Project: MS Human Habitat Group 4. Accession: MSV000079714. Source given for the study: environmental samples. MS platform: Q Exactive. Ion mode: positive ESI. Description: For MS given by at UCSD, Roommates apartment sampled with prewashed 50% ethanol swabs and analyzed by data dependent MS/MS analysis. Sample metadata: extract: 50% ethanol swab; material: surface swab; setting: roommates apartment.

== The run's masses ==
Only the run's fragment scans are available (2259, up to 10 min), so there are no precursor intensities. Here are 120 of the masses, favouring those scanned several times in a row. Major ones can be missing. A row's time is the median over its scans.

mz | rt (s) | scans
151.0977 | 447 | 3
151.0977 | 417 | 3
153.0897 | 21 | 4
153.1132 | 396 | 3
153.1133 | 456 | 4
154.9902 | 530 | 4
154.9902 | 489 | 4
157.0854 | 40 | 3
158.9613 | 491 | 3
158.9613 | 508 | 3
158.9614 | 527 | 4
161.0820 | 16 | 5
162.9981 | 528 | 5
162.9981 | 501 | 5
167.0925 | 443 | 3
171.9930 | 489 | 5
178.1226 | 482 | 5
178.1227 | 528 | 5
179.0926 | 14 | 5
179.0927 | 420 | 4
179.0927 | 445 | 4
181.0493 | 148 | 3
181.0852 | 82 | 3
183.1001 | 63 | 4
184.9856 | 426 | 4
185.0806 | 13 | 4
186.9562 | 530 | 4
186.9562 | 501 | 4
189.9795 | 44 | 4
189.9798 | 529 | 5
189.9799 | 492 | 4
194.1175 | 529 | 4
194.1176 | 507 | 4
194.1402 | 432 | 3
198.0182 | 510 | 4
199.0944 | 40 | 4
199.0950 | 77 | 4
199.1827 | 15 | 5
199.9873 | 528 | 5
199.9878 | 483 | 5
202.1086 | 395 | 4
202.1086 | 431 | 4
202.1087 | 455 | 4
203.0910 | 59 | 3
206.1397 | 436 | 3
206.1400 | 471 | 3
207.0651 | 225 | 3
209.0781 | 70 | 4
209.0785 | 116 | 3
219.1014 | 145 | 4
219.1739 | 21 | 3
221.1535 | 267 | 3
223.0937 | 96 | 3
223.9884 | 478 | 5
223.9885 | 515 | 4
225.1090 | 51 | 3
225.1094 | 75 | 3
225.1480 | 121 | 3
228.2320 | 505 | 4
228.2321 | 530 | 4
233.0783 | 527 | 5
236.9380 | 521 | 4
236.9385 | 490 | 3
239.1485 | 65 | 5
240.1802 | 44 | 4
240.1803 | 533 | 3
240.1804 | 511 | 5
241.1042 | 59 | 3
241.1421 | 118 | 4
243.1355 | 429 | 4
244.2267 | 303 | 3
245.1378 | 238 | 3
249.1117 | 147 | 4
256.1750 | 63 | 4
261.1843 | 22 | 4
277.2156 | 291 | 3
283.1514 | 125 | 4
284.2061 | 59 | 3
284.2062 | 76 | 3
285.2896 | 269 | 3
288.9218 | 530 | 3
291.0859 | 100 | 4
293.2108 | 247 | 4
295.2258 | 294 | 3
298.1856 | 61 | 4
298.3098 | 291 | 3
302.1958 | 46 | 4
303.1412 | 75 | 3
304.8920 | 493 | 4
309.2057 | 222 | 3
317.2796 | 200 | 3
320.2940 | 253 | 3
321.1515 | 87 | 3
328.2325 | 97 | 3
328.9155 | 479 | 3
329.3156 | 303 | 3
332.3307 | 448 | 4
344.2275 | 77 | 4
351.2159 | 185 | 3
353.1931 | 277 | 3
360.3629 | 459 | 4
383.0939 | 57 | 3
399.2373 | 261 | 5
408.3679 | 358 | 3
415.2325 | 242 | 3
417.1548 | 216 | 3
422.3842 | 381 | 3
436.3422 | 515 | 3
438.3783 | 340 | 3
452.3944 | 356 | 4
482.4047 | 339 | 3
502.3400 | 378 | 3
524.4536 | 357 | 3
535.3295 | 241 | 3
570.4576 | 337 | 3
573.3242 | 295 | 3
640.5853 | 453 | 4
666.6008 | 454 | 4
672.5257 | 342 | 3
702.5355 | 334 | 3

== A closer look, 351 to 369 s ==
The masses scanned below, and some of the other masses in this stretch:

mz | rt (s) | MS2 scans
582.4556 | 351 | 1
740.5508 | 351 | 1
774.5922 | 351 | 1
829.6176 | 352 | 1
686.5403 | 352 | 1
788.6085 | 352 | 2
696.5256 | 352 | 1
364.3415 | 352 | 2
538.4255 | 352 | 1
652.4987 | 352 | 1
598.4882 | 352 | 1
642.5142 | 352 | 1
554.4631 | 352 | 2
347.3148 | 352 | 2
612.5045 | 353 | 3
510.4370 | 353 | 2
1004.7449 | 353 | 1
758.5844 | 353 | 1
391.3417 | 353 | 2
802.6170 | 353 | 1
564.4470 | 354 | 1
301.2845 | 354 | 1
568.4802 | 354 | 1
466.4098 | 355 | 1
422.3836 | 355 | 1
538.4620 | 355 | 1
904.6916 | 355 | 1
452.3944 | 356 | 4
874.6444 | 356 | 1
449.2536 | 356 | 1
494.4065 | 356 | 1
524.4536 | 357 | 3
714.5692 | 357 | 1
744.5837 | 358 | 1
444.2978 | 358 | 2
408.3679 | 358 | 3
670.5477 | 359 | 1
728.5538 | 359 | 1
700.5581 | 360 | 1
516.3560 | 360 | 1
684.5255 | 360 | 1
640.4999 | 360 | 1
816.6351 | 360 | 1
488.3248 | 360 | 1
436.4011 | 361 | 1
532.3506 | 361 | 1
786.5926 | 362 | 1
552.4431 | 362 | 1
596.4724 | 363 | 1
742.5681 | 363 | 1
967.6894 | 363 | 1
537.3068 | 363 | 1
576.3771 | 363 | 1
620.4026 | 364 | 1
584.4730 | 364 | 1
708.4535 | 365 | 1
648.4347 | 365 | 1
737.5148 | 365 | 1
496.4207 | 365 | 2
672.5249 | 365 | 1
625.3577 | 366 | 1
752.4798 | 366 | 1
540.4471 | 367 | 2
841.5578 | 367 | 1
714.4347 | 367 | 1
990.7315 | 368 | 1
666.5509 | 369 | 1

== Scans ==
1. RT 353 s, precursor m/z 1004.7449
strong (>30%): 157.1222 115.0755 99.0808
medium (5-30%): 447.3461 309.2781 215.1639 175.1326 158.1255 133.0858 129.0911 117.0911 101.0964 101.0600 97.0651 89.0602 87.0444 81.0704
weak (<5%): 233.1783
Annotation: Fragments with one fitting formula: 133.0858 C6H13O3+, 129.0911 C7H13O2+, 117.0911 C6H13O2+, 115.0755 C6H11O2+, 101.0964 C6H13O+, 101.0600 C5H9O2+, 99.0808 C6H11O+, 97.0651 C6H9O+, 89.0602 C4H9O2+, 87.0444 C4H7O2+, 81.0704 C6H9+. No confident formula. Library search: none.

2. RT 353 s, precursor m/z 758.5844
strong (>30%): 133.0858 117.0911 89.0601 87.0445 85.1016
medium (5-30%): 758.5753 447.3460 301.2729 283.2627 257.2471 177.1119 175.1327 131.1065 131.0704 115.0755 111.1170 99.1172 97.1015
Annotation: Fragments with one fitting formula: 133.0858 C6H13O3+, 131.1065 C7H15O2+, 131.0704 C6H11O3+, 117.0911 C6H13O2+, 115.0755 C6H11O2+, 111.1170 C8H15+, 99.1172 C7H15+, 97.1015 C7H13+, 89.0601 C4H9O2+, 87.0445 C4H7O2+, 85.1016 C6H13+. No confident formula. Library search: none.

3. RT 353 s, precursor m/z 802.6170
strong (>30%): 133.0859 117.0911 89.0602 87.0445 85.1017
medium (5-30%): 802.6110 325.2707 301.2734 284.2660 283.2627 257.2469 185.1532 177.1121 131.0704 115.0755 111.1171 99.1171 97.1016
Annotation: Fragments with one fitting formula: 133.0859 C6H13O3+, 131.0704 C6H11O3+, 117.0911 C6H13O2+, 115.0755 C6H11O2+, 111.1171 C8H15+, 99.1171 C7H15+, 97.1016 C7H13+, 89.0602 C4H9O2+, 87.0445 C4H7O2+, 85.1017 C6H13+. No confident formula. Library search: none.

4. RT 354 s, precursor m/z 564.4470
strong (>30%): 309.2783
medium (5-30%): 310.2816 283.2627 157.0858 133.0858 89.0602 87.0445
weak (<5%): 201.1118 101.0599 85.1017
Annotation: [M+NH4]+ of C30H58O8; a weak lead is CCCCCCCCC=CCCCCCCCC(=O)OCCOCCOCCOCCOCCOCCO or something close to it. (p = 0.65). Likely class: Fatty Acyls.
Peaks: 85.1017 C6H13+; 87.0445 C4H7O2+; 101.0599 C5H9O2+; 157.0858 C8H13O3+; 201.1118 C10H17O4+; 283.2627 C18H35O2+; 309.2783 C20H37O2+

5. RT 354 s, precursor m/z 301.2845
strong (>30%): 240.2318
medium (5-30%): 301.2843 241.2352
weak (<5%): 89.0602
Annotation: Likely lauramidopropyl dimethylamine oxide, CCCCCCCCCCCC(=O)NCCC[N+](C)(C)[O-] or a close isomer (C17H36N2O2, [M+H]+). (p = 0.76). Likely class: Fatty Acyls.
Peaks: 240.2318 C15H30NO+ (C2H7NO lost); 301.2843 precursor

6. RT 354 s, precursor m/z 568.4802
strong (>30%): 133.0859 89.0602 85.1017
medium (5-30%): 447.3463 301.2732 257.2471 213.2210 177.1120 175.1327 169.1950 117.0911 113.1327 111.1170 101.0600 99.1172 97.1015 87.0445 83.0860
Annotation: [M+NH4]+ of C30H62O8; a weak lead is CCCCCCCCCCCCCCCCOCCOCCOCCOCCOCCOCCOCCO or something close to it. (p = 0.51). Likely class: Organooxygen compounds.
Peaks: 83.0860 C6H11+; 85.1017 C6H13+; 87.0445 C4H7O2+; 97.1015 C7H13+; 99.1172 C7H15+; 101.0600 C5H9O2+; 111.1170 C8H15+; 113.1327 C8H17+; 117.0911 C6H13O2+; 169.1950 C12H25+; 175.1327 C9H19O3+; 213.2210 C14H29O+; 257.2471 C16H33O2+; 301.2732 C18H37O3+
Possible structures for C30H62O8 [M+NH4]+ (probability): CCCCCCCCCCCCCCCCOCCOCCOCCOCCOCCOCCOCCO: 0.18; CCCCCCCCCCCCOCCOCCOCCOCCOCCOCCOCCOCCCC: 0.16; other: 0.66

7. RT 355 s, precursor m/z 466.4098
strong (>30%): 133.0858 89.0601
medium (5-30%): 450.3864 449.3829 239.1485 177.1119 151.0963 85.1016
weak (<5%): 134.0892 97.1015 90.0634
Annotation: [M+NH4]+ of C25H52O6; a weak lead is CCCCCCCCCCCCCCCOCCOCCOCCOCCOCCO or something close to it. (p = 0.54). Likely class: Organooxygen compounds.
Peaks: 85.1016 C6H13+; 97.1015 C7H13+; 151.0963 C6H15O4+; 239.1485 C10H23O6+; 449.3829 C25H53O6+ (NH3 lost)

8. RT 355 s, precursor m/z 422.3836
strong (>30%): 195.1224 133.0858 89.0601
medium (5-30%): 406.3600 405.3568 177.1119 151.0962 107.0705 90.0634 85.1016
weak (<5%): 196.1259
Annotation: [M+NH4]+ of C23H48O5; a weak lead is 2-[2-[2-(2-pentadecoxyethoxy)ethoxy]ethoxy]ethanol, CCCCCCCCCCCCCCCOCCOCCOCCOCCO or something close to it. (p = 0.53). Likely class: Organooxygen compounds.
Peaks: 85.1016 C6H13+; 107.0705 C4H11O3+; 151.0962 C6H15O4+; 195.1224 C8H19O5+; 405.3568 C23H49O5+ (NH3 lost)

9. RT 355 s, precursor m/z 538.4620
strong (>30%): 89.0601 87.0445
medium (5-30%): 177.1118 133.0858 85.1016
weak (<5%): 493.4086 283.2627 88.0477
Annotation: Fragments with one fitting formula: 133.0858 C6H13O3+, 89.0601 C4H9O2+, 87.0445 C4H7O2+, 85.1016 C6H13+. No confident formula. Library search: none.

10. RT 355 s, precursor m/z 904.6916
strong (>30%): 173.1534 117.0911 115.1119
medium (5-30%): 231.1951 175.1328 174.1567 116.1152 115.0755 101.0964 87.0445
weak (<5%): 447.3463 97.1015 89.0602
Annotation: Tentative composition C46H98NO15+. (p = 0.66). Likely class: Organooxygen compounds.
Peaks: 87.0445 C4H7O2+; 89.0602 C4H9O2+; 97.1015 C7H13+; 101.0964 C6H13O+; 115.0755 C6H11O2+; 115.1119 C7H15O+; 117.0911 C6H13O2+; 173.1534 C10H21O2+; 175.1328 C9H19O3+; 231.1951 C13H27O3+; 447.3463 C28H47O4+
Possible structures for C46H94O15 [M+NH4]+ (probability): CCCCOCC(C)OCC(C)OCC(C)OCC(C)OCC(C)OCC(C)OCC(C)OCC(C)OCC(C)OCC(C)OCC(C)OCC(C)OCC(C)OCC(C)O: 0.43; CCCCOC(C)COC(C)COC(C)COC(C)COC(C)COC(C)COC(C)COC(C)COC(C)COC(C)COC(C)COC(C)COC(C)COC(C)CO: 0.09; other: 0.48

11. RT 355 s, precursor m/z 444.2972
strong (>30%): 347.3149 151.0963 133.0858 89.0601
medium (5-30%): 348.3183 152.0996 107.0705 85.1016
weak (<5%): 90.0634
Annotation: Likely 2-[2-(2-tetradecoxyethoxy)ethoxy]ethyl hydrogen sulfate, CCCCCCCCCCCCCCOCCOCCOCCOS(=O)(=O)O or a close isomer (C20H42O7S, [M+NH4]+). (p = 0.72). Likely class: Organic sulfuric acids and derivatives.
Peaks: 85.1016 C6H13+; 89.0601 C4H9O2+; 107.0705 C4H11O3+; 133.0858 C6H13O3+; 151.0963 C6H15O4+; 347.3149 C20H43O4+ (H3NO3S lost)

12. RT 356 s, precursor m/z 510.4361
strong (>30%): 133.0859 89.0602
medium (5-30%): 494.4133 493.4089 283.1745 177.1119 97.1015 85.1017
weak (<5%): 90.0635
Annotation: [M+NH4]+ of C27H56O7; a weak lead is CCCCCCCCCCCCCCCOCCOCCOCCOCCOCCOCCO or something close to it. (p = 0.51). Likely class: Organooxygen compounds.
Peaks: 85.1017 C6H13+; 97.1015 C7H13+; 283.1745 C12H27O7+; 493.4089 C27H57O7+ (NH3 lost)

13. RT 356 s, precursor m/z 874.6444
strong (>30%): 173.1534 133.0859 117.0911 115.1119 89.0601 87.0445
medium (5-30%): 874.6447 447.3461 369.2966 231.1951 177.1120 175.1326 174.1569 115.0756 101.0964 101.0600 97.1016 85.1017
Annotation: C44H92NO15+; most likely C44H88O15 as [M+NH4]+. No structure assigned. A better scan would help confirm this. (p = 0.74).
Peaks: 85.1017 C6H13+; 87.0445 C4H7O2+; 89.0601 C4H9O2+; 97.1016 C7H13+; 101.0600 C5H9O2+; 101.0964 C6H13O+; 115.0756 C6H11O2+; 115.1119 C7H15O+; 117.0911 C6H13O2+; 133.0859 C6H13O3+; 173.1534 C10H21O2+; 175.1326 C9H19O3+; 177.1120 C8H17O4+; 231.1951 C13H27O3+; 447.3461 C28H47O4+; 874.6447 precursor
Possible structures for C44H88O15 [M+NH4]+ (probability): CCCCCCCCCCCCCCCCCC(=O)OCCOCCOCCOCCOCCOCCOCCOCCOCCOCCOCCOCCOCCO (in silico): 0.16; other: 0.84

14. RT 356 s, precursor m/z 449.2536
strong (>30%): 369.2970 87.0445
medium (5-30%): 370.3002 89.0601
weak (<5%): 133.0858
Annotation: Appears at about the same time as scan 11, and together they fit one molecule, C20H42O7S, as [M+NH4]+ there and [M+Na]+ here. Likely 2-[2-(2-tetradecoxyethoxy)ethoxy]ethyl hydrogen sulfate, CCCCCCCCCCCCCCOCCOCCOCCOS(=O)(=O)O or a close isomer (C20H42O7S, [M+Na]+). (p = 0.76). Likely class: Organic sulfuric acids and derivatives.
Peaks: 87.0445 C4H7O2+; 89.0601 C4H9O2+; 133.0858 C6H13O3+; 369.2970 C20H42NaO4+ (SO3 lost)

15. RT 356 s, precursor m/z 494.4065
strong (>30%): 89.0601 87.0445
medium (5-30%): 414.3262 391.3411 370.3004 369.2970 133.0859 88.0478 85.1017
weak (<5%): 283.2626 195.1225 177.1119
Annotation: C26H56NO7+; most likely C26H52O7 as [M+NH4]+. No structure assigned. (p = 0.79).
Peaks: 85.1017 C6H13+; 87.0445 C4H7O2+; 195.1225 C8H19O5+; 391.3411 C22H47O5+ (C4H9NO2 lost)
Possible structures for C26H52O7 [M+NH4]+ (probability): CCCCCCCCCCCCCCOCCOCCOCCOCCOCCOC(C)=O (in silico): 0.06; CCCCCCCCCCCCCCCC(=O)OCCOCCOCCOCCOCCO: 0.04; CCCCCCCCCCCCCCOCCOCCOCCOCCOCCC(=O)OC (in silico): 0.03; other: 0.87

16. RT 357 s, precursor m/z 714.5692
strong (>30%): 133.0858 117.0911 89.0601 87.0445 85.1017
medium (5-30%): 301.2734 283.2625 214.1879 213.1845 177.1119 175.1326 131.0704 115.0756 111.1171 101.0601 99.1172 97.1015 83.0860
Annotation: C37H80NO11+; most likely C37H76O11 as [M+NH4]+. No structure assigned. A better scan would help confirm this. (p = 0.79).
Peaks: 83.0860 C6H11+; 85.1017 C6H13+; 87.0445 C4H7O2+; 97.1015 C7H13+; 99.1172 C7H15+; 101.0601 C5H9O2+; 111.1171 C8H15+; 115.0756 C6H11O2+; 117.0911 C6H13O2+; 131.0704 C6H11O3+; 175.1326 C9H19O3+; 213.1845 C13H25O2+; 283.2625 C18H35O2+; 301.2734 C18H37O3+
Possible structures for C37H76O11 [M+NH4]+ (probability): CCCCCCCCCCCCCCCCCOCCOCCOCCOCCOCCOCCOCCOCCOCCOCCO: 0.28; CCCCCCCCCCCCCCCOCCOCCOCCOCCOCCOCCOCCOCCOCCOCCOCC: 0.05; other: 0.67

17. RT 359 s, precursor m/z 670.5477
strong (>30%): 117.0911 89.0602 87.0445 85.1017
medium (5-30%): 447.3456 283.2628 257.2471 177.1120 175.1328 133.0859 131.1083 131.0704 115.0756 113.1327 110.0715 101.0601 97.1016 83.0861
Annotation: [M+NH4]+ of C35H72O10; a weak lead is CCCCCCCCCCCCCCOCC(C)OCC(C)OCC(C)OCCOCCOCCOCCOCCOCCO or something close to it. (p = 0.51). Likely class: Organooxygen compounds.
Peaks: 83.0861 C6H11+; 85.1017 C6H13+; 87.0445 C4H7O2+; 97.1016 C7H13+; 101.0601 C5H9O2+; 113.1327 C8H17+; 115.0756 C6H11O2+; 117.0911 C6H13O2+; 131.0704 C6H11O3+; 175.1328 C9H19O3+; 257.2471 C16H33O2+; 283.2628 C18H35O2+

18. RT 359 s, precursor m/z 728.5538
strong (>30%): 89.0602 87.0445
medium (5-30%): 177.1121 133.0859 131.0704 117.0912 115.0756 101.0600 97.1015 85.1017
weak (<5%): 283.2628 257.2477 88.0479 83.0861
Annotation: Tentative composition C37H78NO12+. (p = 0.56).
Peaks: 83.0861 C6H11+; 85.1017 C6H13+; 87.0445 C4H7O2+; 89.0602 C4H9O2+; 97.1015 C7H13+; 101.0600 C5H9O2+; 115.0756 C6H11O2+; 117.0912 C6H13O2+; 131.0704 C6H11O3+; 133.0859 C6H13O3+; 177.1121 C8H17O4+; 257.2477 C16H33O2+; 283.2628 C18H35O2+
Possible structures for C37H74O12 [M+NH4]+ (probability): C=CCOCCOCCOCCOCCOCCOCCOCCOCCOCCOCCOCCOCCCCCCCCCCCC: 0.38; CCCCCCCCCCCCOCCOCCOCCOCCOCCOCCOCCOCCOCCOCCC(=O)OC(C)(C)C: 0.05; CCCCCCCCCCCCOCCOCCOCCOCCOCCOCCOCCOCCOCCOCCOC1CCCCO1: 0.05; other: 0.52

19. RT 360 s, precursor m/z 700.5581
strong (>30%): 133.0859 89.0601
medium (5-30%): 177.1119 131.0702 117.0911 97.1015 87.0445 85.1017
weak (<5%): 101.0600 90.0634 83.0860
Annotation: [M+NH4]+ of C36H74O11; a weak lead is CCCCCCCCCCCCCCCCOCCOCCOCCOCCOCCOCCOCCOCCOCCOCCO or something close to it. (p = 0.51). Likely class: Organooxygen compounds.
Peaks: 83.0860 C6H11+; 85.1017 C6H13+; 87.0445 C4H7O2+; 89.0601 C4H9O2+; 97.1015 C7H13+; 101.0600 C5H9O2+; 117.0911 C6H13O2+; 131.0702 C6H11O3+; 133.0859 C6H13O3+; 177.1119 C8H17O4+

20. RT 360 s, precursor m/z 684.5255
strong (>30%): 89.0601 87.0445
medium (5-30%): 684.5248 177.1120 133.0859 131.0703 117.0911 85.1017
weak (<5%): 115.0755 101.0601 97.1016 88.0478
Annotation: Fragments with one fitting formula: 133.0859 C6H13O3+, 131.0703 C6H11O3+, 117.0911 C6H13O2+, 89.0601 C4H9O2+, 87.0445 C4H7O2+, 85.1017 C6H13+. No confident formula. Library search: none.

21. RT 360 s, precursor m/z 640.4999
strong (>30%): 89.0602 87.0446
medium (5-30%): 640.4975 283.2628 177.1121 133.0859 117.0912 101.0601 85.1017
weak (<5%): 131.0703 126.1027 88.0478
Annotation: C33H70NO10+; most likely C33H66O10 as [M+NH4]+. No structure assigned. A better scan would help confirm this. (p = 0.86).
Peaks: 85.1017 C6H13+; 87.0446 C4H7O2+; 89.0602 C4H9O2+; 101.0601 C5H9O2+; 117.0912 C6H13O2+; 131.0703 C6H11O3+; 133.0859 C6H13O3+; 177.1121 C8H17O4+; 283.2628 C18H35O2+; 640.4975 precursor
Possible structures for C33H66O10 [M+NH4]+ (probability): C=CCOCCOCCOCCOCCOCCOCCOCCOCCOCCOCCCCCCCCCCCC: 0.43; CCCCCCCCCCCCOCCOCCOCCOCCOCCOCCOCCOCCC(=O)OC(C)(C)C: 0.03; CCCCCCCCCCCCOCCOCCOCCOCCOCCOCCOCCOCCOC1CCCCO1: 0.03; other: 0.51

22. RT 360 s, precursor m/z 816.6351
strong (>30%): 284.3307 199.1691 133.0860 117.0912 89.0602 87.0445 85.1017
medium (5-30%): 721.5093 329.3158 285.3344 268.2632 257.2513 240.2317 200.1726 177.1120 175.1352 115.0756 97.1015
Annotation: Fragments with one fitting formula: 133.0860 C6H13O3+, 117.0912 C6H13O2+, 115.0756 C6H11O2+, 97.1015 C7H13+, 89.0602 C4H9O2+, 87.0445 C4H7O2+, 85.1017 C6H13+. No confident formula. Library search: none.

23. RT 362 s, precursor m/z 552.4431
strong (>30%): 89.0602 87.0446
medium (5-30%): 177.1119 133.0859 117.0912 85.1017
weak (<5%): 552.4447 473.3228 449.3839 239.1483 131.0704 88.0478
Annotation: Fragments with one fitting formula: 133.0859 C6H13O3+, 117.0912 C6H13O2+, 89.0602 C4H9O2+, 87.0446 C4H7O2+, 85.1017 C6H13+. No confident formula. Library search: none.

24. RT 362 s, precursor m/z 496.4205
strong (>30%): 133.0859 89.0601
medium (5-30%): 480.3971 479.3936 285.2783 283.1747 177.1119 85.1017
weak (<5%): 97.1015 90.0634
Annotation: [M+NH4]+ of C26H54O7; a weak lead is 3,6,9,12,15,18-Hexaoxadotriacontan-1-ol, CCCCCCCCCCCCCCOCCOCCOCCOCCOCCOCCO or something close to it. (p = 0.59). Likely class: Organooxygen compounds.
Peaks: 85.1017 C6H13+; 97.1015 C7H13+; 283.1747 C12H27O7+; 479.3936 C26H55O7+ (NH3 lost)

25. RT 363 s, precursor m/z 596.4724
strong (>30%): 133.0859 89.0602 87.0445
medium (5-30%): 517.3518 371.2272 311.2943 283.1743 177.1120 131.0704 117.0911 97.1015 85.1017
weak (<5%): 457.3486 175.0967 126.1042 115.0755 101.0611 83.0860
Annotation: C31H66NO9+; most likely C31H62O9 as [M+NH4]+. No structure assigned. (p = 0.83). Likely class: Carboxylic acids and derivatives.
Peaks: 83.0860 C6H11+; 85.1017 C6H13+; 87.0445 C4H7O2+; 97.1015 C7H13+; 115.0755 C6H11O2+; 117.0911 C6H13O2+; 131.0704 C6H11O3+; 175.0967 C8H15O4+; 311.2943 C20H39O2+; 371.2272 C16H35O9+
Possible structures for C31H62O9 [M+NH4]+ (probability): CCCCCCCCCCCCCCCOCCOCCOCCOCCOCCOCCOCCOC(C)=O: 0.09; CCCCCCCCCCCCCCCOCCOCCOCCOCCOCCOCCOCCC(=O)OC: 0.05; other: 0.86

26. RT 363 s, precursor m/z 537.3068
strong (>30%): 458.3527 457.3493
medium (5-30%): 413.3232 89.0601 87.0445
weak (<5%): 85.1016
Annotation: Likely CCCCCCCCCCCCCCOCCOCCOCCOCCOCCOS(=O)(=O)O or a close isomer (C24H50O9S, [M+Na]+). (p = 0.72). Likely class: Organic sulfuric acids and derivatives.
Peaks: 85.1016 C6H13+; 87.0445 C4H7O2+; 89.0601 C4H9O2+; 413.3232 C22H46NaO5+ (C2H4O4S lost); 457.3493 C24H50NaO6+ (SO3 lost)

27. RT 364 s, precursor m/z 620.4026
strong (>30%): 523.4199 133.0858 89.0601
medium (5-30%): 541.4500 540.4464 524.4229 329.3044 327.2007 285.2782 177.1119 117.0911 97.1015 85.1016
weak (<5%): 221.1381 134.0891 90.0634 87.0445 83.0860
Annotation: Likely CCCCCCCCCCCCCCOCCOCCOCCOCCOCCOCCOCCOS(=O)(=O)O or a close isomer (C28H58O11S, [M+NH4]+). (p = 0.71). Likely class: Organic sulfuric acids and derivatives.
Peaks: 83.0860 C6H11+; 85.1016 C6H13+; 87.0445 C4H7O2+; 89.0601 C4H9O2+; 97.1015 C7H13+; 117.0911 C6H13O2+; 133.0858 C6H13O3+; 177.1119 C8H17O4+; 221.1381 C10H21O5+; 285.2782 C18H37O2+; 329.3044 C20H41O3+; 523.4199 C28H59O8+ (H3NO3S lost)

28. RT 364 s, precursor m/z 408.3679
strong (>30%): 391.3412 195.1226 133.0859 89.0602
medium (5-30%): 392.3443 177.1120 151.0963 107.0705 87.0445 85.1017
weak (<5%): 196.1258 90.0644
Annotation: [M+NH4]+ of C22H46O5; a weak lead is 2-[2-[2-(2-tetradecoxyethoxy)ethoxy]ethoxy]ethanol, CCCCCCCCCCCCCCOCCOCCOCCOCCO or something close to it. (p = 0.69). Likely class: Organooxygen compounds.
Peaks: 85.1017 C6H13+; 87.0445 C4H7O2+; 107.0705 C4H11O3+; 151.0963 C6H15O4+; 195.1226 C8H19O5+; 391.3412 C22H47O5+ (NH3 lost)

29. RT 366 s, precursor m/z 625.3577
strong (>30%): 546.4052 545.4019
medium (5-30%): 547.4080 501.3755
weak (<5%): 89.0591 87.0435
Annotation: Appears at about the same time as scan 27, and together they fit one molecule, C28H58O11S, as [M+NH4]+ there and [M+Na]+ here. [M+Na]+ of C28H58O11S; a weak lead is CCCCCCCCCCCCCCOCCOCCOCCOCCOCCOCCOCCOS(=O)(=O)O or something close to it. (p = 0.68). Likely class: Organic sulfuric acids and derivatives.
Peaks: 87.0435 C4H7O2+; 89.0591 C4H9O2+; 501.3755 C26H54NaO7+ (C2H4O4S lost); 545.4019 C28H58NaO8+ (SO3 lost)

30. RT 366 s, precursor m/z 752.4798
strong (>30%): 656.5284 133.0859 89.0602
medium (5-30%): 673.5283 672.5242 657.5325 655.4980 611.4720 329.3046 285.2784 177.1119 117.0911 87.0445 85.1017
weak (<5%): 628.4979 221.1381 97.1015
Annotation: [M+NH4]+ of C34H70O14S; a weak lead is CCCCCCCCCCCCCCOCCOCCOCCOCCOCCOCCOCCOCCOCCOCCOS(=O)(=O)O or something close to it. (p = 0.55).
Peaks: 85.1017 C6H13+; 87.0445 C4H7O2+; 89.0602 C4H9O2+; 97.1015 C7H13+; 117.0911 C6H13O2+; 133.0859 C6H13O3+; 177.1119 C8H17O4+; 221.1381 C10H21O5+; 285.2784 C18H37O2+; 329.3046 C20H41O3+; 611.4720 C32H67O10+ (C2H7NO4S lost); 655.4980 C34H71O11+ (H3NO3S lost)

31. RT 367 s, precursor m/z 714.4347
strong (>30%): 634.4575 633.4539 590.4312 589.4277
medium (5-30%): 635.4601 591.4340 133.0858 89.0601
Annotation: Fragments with one fitting formula: 133.0858 C6H13O3+, 89.0601 C4H9O2+. No confident formula. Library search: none.

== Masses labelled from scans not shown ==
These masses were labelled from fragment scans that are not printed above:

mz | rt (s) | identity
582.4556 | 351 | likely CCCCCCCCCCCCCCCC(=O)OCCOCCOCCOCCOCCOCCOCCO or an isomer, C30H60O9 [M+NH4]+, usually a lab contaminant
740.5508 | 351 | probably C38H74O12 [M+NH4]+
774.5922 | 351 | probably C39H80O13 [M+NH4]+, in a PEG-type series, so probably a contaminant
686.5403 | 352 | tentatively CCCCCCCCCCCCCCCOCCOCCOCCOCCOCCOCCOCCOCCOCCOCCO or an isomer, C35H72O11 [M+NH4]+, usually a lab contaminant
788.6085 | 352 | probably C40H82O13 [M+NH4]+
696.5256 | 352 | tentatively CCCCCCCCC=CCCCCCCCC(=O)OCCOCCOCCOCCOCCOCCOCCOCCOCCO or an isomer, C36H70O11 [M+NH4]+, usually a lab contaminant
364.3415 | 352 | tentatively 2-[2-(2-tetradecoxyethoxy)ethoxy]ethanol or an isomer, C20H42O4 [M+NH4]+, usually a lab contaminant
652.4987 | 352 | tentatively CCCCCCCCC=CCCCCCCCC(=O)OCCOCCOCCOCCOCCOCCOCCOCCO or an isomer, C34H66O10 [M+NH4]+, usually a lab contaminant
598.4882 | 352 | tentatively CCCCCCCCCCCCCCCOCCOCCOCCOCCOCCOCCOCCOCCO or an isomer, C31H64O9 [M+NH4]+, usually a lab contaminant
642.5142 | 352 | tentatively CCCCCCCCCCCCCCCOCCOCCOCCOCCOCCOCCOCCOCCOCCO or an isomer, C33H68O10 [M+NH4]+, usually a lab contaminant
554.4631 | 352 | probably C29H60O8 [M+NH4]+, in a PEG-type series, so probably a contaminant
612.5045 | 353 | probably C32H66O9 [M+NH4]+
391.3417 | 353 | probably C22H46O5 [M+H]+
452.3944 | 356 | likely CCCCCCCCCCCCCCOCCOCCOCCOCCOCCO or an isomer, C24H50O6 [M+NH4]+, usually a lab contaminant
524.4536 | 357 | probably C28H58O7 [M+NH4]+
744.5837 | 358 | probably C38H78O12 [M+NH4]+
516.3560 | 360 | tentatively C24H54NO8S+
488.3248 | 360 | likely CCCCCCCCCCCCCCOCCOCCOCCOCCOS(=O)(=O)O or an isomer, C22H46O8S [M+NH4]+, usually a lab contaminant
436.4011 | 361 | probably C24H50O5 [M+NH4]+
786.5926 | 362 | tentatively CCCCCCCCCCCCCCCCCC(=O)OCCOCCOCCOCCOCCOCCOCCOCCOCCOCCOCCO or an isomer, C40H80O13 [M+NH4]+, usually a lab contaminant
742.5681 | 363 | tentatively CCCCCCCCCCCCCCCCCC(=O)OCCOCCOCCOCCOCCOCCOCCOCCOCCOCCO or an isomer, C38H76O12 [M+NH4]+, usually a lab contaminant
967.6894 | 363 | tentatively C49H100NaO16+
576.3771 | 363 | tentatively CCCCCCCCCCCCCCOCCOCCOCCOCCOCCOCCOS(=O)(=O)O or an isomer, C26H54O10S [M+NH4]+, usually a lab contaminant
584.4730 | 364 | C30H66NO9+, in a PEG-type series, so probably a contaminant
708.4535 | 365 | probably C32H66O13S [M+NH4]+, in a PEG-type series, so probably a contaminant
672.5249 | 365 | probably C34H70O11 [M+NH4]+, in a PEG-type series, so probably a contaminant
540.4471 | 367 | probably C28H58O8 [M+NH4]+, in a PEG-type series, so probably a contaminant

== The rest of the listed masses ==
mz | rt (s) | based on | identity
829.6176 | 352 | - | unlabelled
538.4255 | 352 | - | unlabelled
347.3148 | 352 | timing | probably [M+H]+ of the molecule that gives 364.3415 (tentatively 2-[2-(2-tetradecoxyethoxy)ethoxy]ethanol or an isomer), usually a lab contaminant
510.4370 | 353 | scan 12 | tentatively CCCCCCCCCCCCCCCOCCOCCOCCOCCOCCOCCO or an isomer, C27H56O7 [M+NH4]+, usually a lab contaminant
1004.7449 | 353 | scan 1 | unlabelled
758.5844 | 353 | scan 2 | unlabelled
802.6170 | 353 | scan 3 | unlabelled
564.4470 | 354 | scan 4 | tentatively CCCCCCCCC=CCCCCCCCC(=O)OCCOCCOCCOCCOCCOCCO or an isomer, C30H58O8 [M+NH4]+, usually a lab contaminant
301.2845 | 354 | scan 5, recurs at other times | likely lauramidopropyl dimethylamine oxide or an isomer, C17H36N2O2 [M+H]+, usually a lab contaminant (perhaps background, or a peak's tail)
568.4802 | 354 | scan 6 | tentatively CCCCCCCCCCCCCCCCOCCOCCOCCOCCOCCOCCOCCO or an isomer, C30H62O8 [M+NH4]+, usually a lab contaminant
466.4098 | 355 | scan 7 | tentatively CCCCCCCCCCCCCCCOCCOCCOCCOCCOCCO or an isomer, C25H52O6 [M+NH4]+, usually a lab contaminant
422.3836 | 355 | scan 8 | tentatively 2-[2-[2-(2-pentadecoxyethoxy)ethoxy]ethoxy]ethanol or an isomer, C23H48O5 [M+NH4]+, usually a lab contaminant
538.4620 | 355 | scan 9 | unlabelled
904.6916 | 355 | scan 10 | tentatively C46H98NO15+
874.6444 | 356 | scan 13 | probably C44H88O15 [M+NH4]+
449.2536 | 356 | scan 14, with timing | probably [M+Na]+ of the molecule that gives 444.2978 (C20H42O7S), usually a lab contaminant
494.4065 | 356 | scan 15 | probably C26H52O7 [M+NH4]+
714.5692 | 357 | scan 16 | probably C37H76O11 [M+NH4]+
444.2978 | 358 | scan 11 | likely 2-[2-(2-tetradecoxyethoxy)ethoxy]ethyl hydrogen sulfate or an isomer, C20H42O7S [M+NH4]+, usually a lab contaminant
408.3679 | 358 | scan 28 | tentatively 2-[2-[2-(2-tetradecoxyethoxy)ethoxy]ethoxy]ethanol or an isomer, C22H46O5 [M+NH4]+, usually a lab contaminant
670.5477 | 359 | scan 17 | tentatively CCCCCCCCCCCCCCOCC(C)OCC(C)OCC(C)OCCOCCOCCOCCOCCOCCO or an isomer, C35H72O10 [M+NH4]+, usually a lab contaminant
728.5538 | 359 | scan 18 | tentatively C37H78NO12+
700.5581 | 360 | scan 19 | tentatively CCCCCCCCCCCCCCCCOCCOCCOCCOCCOCCOCCOCCOCCOCCOCCO or an isomer, C36H74O11 [M+NH4]+, usually a lab contaminant
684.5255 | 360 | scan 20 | unlabelled
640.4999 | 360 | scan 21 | probably C33H66O10 [M+NH4]+
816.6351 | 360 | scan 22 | unlabelled
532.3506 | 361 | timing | probably [M+NH4]+ of the molecule that gives 537.3068 (likely CCCCCCCCCCCCCCOCCOCCOCCOCCOCCOS(=O)(=O)O or an isomer), usually a lab contaminant
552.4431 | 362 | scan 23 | unlabelled
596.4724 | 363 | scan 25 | probably C31H62O9 [M+NH4]+
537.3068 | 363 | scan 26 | likely CCCCCCCCCCCCCCOCCOCCOCCOCCOCCOS(=O)(=O)O or an isomer, C24H50O9S [M+Na]+, usually a lab contaminant
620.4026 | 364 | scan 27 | likely CCCCCCCCCCCCCCOCCOCCOCCOCCOCCOCCOCCOS(=O)(=O)O or an isomer, C28H58O11S [M+NH4]+, usually a lab contaminant
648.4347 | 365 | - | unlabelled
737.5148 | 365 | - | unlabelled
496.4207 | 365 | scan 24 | tentatively 3,6,9,12,15,18-Hexaoxadotriacontan-1-ol or an isomer, C26H54O7 [M+NH4]+, usually a lab contaminant
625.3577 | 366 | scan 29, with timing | probably [M+Na]+ of the molecule that gives 620.4026 (C28H58O11S), usually a lab contaminant
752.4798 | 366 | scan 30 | tentatively CCCCCCCCCCCCCCOCCOCCOCCOCCOCCOCCOCCOCCOCCOCCOS(=O)(=O)O or an isomer, C34H70O14S [M+NH4]+, usually a lab contaminant
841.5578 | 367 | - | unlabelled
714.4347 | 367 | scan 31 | unlabelled
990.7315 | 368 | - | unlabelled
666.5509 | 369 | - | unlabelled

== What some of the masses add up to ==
- At 352 s, 2 masses probably come from one molecule, tentatively 2-[2-(2-tetradecoxyethoxy)ethoxy]ethanol or an isomer (C20H42O4), usually a lab contaminant: 364.3415 [M+NH4]+ and 347.3148 [M+H]+.
- At 358 s, 2 masses probably come from one molecule, likely 2-[2-(2-tetradecoxyethoxy)ethoxy]ethyl hydrogen sulfate or an isomer (C20H42O7S), usually a lab contaminant: 444.2978 [M+NH4]+ and 449.2536 [M+Na]+.
- At 363 s, 2 masses probably come from one molecule, likely CCCCCCCCCCCCCCOCCOCCOCCOCCOCCOS(=O)(=O)O or an isomer (C24H50O9S), usually a lab contaminant: 537.3068 [M+Na]+ and 532.3506 [M+NH4]+.
- At 364 s, 2 masses probably come from one molecule, likely CCCCCCCCCCCCCCOCCOCCOCCOCCOCCOCCOCCOS(=O)(=O)O or an isomer (C28H58O11S), usually a lab contaminant: 620.4026 [M+NH4]+ and 625.3577 [M+Na]+.